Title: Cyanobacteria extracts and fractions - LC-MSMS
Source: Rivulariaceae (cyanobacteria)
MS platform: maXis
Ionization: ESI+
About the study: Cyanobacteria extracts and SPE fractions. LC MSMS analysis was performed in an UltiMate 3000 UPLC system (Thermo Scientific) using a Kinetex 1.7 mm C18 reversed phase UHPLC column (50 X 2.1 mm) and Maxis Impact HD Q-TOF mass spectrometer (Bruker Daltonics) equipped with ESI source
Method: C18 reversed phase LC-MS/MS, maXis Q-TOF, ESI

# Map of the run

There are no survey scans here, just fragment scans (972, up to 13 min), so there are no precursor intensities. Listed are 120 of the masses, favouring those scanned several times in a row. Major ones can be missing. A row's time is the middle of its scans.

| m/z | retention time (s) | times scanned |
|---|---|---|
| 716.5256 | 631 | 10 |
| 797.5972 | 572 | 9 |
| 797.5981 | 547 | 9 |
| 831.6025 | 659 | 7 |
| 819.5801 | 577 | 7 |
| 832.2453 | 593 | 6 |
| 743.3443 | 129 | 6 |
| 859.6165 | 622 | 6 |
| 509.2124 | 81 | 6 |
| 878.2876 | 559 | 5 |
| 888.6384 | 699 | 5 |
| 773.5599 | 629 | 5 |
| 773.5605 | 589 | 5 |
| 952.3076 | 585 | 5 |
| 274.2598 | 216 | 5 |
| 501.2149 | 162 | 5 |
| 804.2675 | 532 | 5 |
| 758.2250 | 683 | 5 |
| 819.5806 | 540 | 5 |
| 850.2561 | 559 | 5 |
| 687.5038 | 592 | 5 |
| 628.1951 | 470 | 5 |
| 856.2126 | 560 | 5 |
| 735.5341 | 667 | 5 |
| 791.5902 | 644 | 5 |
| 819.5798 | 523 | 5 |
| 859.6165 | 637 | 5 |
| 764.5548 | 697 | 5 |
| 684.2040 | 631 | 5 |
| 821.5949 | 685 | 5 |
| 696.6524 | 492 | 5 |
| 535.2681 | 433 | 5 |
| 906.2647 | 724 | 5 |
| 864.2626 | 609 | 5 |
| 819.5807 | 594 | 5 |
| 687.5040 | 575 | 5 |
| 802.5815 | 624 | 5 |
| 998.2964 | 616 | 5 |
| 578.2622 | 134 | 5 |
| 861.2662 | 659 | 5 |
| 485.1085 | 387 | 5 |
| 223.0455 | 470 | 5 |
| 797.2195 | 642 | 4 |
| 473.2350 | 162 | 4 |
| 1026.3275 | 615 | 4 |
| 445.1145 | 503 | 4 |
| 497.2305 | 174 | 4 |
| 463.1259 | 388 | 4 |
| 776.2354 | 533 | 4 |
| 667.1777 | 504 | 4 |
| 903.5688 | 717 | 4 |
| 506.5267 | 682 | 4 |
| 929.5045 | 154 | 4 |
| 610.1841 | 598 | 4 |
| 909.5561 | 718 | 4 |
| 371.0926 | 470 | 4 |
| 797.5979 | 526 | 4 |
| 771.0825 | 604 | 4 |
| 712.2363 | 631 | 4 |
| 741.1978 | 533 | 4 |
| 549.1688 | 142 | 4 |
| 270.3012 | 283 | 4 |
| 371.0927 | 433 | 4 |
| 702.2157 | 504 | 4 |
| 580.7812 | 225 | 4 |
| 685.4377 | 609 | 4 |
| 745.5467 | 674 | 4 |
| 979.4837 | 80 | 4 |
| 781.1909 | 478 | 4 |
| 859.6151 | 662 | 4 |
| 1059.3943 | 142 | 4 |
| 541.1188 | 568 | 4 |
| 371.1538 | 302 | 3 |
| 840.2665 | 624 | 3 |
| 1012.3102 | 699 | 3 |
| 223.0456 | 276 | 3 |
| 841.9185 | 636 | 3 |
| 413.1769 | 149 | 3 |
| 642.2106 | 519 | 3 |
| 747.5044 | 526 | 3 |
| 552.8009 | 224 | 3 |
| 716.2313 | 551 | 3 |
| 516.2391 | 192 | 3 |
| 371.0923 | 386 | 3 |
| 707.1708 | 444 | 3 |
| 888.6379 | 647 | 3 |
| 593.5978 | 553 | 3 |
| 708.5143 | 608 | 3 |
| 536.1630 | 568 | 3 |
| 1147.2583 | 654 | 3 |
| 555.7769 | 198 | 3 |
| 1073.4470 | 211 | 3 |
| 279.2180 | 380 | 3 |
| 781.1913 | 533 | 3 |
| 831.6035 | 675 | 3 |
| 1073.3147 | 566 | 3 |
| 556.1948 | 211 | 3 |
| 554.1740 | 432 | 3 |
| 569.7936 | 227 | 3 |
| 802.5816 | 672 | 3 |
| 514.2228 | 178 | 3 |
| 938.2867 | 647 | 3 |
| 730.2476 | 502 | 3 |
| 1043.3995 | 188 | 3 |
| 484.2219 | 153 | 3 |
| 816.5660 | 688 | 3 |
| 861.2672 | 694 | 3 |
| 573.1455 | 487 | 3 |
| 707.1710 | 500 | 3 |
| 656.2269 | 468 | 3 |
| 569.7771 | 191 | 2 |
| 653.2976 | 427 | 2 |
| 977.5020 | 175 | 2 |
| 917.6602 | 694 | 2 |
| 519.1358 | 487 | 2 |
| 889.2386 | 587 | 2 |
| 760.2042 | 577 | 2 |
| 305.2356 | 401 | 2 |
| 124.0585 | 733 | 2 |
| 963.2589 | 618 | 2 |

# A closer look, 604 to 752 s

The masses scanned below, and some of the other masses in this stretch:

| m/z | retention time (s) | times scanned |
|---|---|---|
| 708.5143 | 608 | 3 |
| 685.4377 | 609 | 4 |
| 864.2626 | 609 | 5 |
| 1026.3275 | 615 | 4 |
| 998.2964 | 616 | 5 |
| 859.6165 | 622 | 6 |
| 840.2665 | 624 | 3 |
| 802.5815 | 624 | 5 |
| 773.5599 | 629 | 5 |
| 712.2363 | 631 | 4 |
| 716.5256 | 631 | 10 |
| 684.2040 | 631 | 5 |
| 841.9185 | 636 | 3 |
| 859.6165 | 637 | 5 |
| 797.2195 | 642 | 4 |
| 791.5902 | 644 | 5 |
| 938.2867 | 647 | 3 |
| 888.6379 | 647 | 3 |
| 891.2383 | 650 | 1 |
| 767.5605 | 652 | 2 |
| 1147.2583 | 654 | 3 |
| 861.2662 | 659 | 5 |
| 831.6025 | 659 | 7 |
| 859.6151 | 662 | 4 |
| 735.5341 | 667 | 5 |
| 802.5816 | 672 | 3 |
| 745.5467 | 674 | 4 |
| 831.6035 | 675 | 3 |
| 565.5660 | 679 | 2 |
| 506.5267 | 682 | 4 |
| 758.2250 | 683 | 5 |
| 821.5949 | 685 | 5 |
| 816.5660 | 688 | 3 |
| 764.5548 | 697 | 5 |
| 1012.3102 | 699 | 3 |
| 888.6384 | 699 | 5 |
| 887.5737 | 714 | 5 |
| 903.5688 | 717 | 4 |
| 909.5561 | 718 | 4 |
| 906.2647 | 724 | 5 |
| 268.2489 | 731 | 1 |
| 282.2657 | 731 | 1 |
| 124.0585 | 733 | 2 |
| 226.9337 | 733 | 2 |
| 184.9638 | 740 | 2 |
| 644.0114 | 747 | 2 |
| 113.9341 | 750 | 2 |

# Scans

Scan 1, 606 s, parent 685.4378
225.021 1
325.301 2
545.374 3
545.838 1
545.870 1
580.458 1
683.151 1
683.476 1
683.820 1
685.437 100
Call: Likely Tris(2,4-di-tert-butylphenyl)phosphate, CC(C)(C)c1ccc(OP(=O)(Oc2ccc(C(C)(C)C)cc2C(C)(C)C)Oc2ccc(C(C)(C)C)cc2C(C)(C)C)c(C(C)(C)C)c1 (C42H63O4P, [M+Na]+). Confidence 0.75. Class: Organic phosphoric acids and derivatives. This ion alone may not settle the call.

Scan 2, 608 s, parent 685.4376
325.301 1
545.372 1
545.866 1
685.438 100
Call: Likely Tris(2,4-di-tert-butylphenyl)phosphate, CC(C)(C)c1ccc(OP(=O)(Oc2ccc(C(C)(C)C)cc2C(C)(C)C)Oc2ccc(C(C)(C)C)cc2C(C)(C)C)c(C(C)(C)C)c1 (C42H63O4P, [M+Na]+). Confidence 0.78. Class: Organic phosphoric acids and derivatives. This ion alone may not settle the call.

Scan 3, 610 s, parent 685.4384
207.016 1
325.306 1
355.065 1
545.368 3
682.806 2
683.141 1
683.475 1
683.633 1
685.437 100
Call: Composition C42H63NaO4P+; not identified further. This ion alone may not settle the call.

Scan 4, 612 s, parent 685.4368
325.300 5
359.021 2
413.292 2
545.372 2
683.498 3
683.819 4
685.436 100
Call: Tentative composition C42H63NaO4P+. This ion alone may not settle the call.

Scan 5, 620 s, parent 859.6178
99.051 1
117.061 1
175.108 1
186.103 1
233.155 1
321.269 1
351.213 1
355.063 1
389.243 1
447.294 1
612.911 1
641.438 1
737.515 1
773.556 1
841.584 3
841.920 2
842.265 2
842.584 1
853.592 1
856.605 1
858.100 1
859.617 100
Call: Neutral losses: NH3 to 842.584. No formula scored well. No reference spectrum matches.

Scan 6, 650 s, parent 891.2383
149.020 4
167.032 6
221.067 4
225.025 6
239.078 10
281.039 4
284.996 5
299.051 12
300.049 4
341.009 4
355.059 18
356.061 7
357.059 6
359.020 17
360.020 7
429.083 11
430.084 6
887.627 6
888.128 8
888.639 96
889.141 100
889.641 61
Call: Tentative composition C42H44NaO20+. Much of the strong signal is not assigned to this ion.

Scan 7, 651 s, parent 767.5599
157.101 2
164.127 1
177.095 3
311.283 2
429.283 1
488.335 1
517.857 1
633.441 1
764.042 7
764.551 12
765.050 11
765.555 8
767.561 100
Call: Small ions: 164.127 C7H18NO3+, 157.101 C12H13+. No formula scored well. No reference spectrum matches.

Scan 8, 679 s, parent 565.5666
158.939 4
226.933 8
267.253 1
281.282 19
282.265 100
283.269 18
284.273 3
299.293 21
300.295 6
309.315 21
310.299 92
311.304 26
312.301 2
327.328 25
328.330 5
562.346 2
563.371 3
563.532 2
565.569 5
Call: Tentative formulas, best first: C36H73N2O2+ 0.11. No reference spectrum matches.

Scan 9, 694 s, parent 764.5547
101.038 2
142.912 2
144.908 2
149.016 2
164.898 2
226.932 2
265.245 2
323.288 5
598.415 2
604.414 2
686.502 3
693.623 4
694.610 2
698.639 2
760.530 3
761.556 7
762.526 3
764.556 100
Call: Neutral losses: C6H6 to 686.502. Small ions: 101.038 C8H5+. No formula scored well. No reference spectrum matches.

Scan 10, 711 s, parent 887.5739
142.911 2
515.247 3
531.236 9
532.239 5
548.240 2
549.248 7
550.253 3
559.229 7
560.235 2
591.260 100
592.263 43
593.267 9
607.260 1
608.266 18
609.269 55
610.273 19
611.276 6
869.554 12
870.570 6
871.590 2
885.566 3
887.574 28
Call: Tentative composition C55H75N4O6+. The call may need more than this one scan. Confidence 0.69.
Chance of each structure for C55H74N4O6 [M+H]+:
Bacteriochlorophyll B, CC=C1c2cc3[nH]c4c(c3C)C(=O)C(C(=O)OC)c4c3nc(cc4[nH]c(cc(n2)C1C)c(C(C)=O)c4C)C(C)C3CCC(=O)OCC=C(C)CCCC(C)CCCC(C)CCCC(C)C (0.12)
C=Cc1c2[nH]c(c1C)C=C1NC(=C3c4[nH]c(c(C)c4C(=O)C3C(=O)OC)C=c3[nH]c(c(C=O)c3CC)=C2)C(CCC(=O)OCC=C(C)CCCC(C)CCCC(C)CCCC(C)C)C1C (0.04)
something else (0.84)
Assigned peaks:
531.236 C33H31N4O3+
532.239 C30H34N3O6+
549.248 C33H33N4O4+
559.229 C34H31N4O4+
591.260 C35H35N4O5+
609.269 C35H37N4O6+
869.554 C55H73N4O5+ (loss of H2O)
887.574 C55H75N4O6+ (precursor)

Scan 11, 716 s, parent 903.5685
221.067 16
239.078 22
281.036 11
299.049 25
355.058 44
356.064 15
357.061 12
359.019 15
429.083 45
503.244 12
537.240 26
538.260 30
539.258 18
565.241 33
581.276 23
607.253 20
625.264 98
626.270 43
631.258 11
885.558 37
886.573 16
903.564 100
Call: Tentative composition C55H75N4O7+. Confidence 0.61. Class: Tetrapyrroles and derivatives.
Chance of each structure for C55H74N4O7 [M+H]+:
C=Cc1c(C)c2cc3nc(c4c5nc(cc6[nH]c(cc1[nH]2)c(C)c6CC)C(C)=C5C(=O)OC4(O)C(=O)OC)C(CCC(=O)OCC=C(C)CCCC(C)CCCC(C)CCCC(C)C)C3C (0.14)
C=Cc1c(C)c2cc3nc(c4c5nc(cc6[nH]c(cc1[nH]2)c(C)c6CC)C(C)=C5C1(O)OOC41C(=O)OC)C(CCC(=O)OCC=C(C)CCCC(C)CCCC(C)CCCC(C)C)C3C (0.07)
something else (0.79)
Assigned peaks:
221.067 C9H9N4O3+
239.078 C9H11N4O4+
537.240 C33H33N2O5+
538.260 C34H36NO5+
539.258 C38H35O3+
565.241 C33H33N4O5+
581.276 C34H37N4O5+
607.253 C35H35N4O6+
625.264 C35H37N4O7+
885.558 C55H73N4O6+ (loss of H2O)
903.564 C55H75N4O7+ (precursor)

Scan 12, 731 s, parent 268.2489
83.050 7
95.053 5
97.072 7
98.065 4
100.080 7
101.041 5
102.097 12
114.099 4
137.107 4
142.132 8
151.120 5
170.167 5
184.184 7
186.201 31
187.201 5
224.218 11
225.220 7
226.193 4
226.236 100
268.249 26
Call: Neutral losses: C2H2O to 226.236. No formula scored well. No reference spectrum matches.

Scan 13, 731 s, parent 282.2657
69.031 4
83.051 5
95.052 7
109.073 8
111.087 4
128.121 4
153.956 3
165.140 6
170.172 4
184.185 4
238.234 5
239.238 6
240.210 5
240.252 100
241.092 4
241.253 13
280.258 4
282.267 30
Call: Neutral losses: C2H2O to 240.252. Small ions: 165.140 C10H17N2+. No formula scored well. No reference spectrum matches.

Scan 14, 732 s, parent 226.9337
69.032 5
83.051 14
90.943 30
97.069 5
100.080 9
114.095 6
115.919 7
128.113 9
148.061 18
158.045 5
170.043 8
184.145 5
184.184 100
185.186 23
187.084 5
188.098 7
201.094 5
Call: Likely inorganic or metal-containing ion. This scan alone may not settle the call. Confidence 0.75.

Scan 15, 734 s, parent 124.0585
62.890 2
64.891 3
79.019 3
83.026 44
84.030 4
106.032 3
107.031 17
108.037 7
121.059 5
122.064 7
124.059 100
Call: Neutral losses: NH3 to 107.031. No formula scored well. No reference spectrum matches.

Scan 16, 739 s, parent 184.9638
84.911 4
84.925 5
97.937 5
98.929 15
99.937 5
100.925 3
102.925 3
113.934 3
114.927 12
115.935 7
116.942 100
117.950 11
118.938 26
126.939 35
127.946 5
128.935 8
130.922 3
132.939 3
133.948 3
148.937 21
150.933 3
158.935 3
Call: Likely inorganic or metal-containing ion. Confidence 0.80.

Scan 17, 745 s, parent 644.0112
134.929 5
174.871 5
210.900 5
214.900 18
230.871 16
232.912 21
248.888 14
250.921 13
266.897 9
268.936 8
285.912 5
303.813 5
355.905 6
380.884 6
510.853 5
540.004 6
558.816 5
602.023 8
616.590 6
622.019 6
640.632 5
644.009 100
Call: Likely inorganic or metal-containing ion. This scan alone may not settle the call. Confidence 0.78.

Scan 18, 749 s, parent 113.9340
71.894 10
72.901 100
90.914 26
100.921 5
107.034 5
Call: Likely inorganic or metal-containing ion. Confidence 0.80.

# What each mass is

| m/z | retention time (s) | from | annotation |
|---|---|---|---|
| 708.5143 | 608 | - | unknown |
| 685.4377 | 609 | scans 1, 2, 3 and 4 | likely Tris(2,4-di-tert-butylphenyl)phosphate, C42H63O4P [M+Na]+, usually a lab contaminant |
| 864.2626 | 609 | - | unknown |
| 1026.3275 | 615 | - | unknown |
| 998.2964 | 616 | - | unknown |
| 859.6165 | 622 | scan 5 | unknown |
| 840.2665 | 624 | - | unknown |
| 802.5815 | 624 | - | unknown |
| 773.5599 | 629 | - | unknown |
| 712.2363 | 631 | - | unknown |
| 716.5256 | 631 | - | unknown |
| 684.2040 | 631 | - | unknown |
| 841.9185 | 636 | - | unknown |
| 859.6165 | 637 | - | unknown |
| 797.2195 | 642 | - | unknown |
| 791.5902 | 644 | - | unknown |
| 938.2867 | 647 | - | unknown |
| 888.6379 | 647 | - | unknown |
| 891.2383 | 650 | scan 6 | tentatively C42H44NaO20+ (the spectrum may be mixed) |
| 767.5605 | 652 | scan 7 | unknown |
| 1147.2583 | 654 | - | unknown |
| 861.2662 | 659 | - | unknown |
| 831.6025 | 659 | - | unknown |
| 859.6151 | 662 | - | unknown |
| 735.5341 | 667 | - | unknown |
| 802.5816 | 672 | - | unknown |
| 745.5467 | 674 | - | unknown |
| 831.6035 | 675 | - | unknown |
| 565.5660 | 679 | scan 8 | unknown |
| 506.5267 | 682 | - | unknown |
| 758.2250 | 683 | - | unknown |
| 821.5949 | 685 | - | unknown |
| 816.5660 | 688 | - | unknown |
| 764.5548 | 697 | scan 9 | unknown |
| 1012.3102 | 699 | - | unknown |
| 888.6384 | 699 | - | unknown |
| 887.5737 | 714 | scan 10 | tentatively C55H75N4O6+ |
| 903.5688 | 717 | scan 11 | tentatively C55H75N4O7+ |
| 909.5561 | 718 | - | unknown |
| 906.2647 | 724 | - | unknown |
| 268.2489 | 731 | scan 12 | unknown |
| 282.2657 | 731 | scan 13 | unknown |
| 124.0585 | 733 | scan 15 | unknown |
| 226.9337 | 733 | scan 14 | probably an inorganic or metal-containing ion |
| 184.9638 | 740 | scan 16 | probably an inorganic or metal-containing ion |
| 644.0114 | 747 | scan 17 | probably an inorganic or metal-containing ion |
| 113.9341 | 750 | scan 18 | probably an inorganic or metal-containing ion |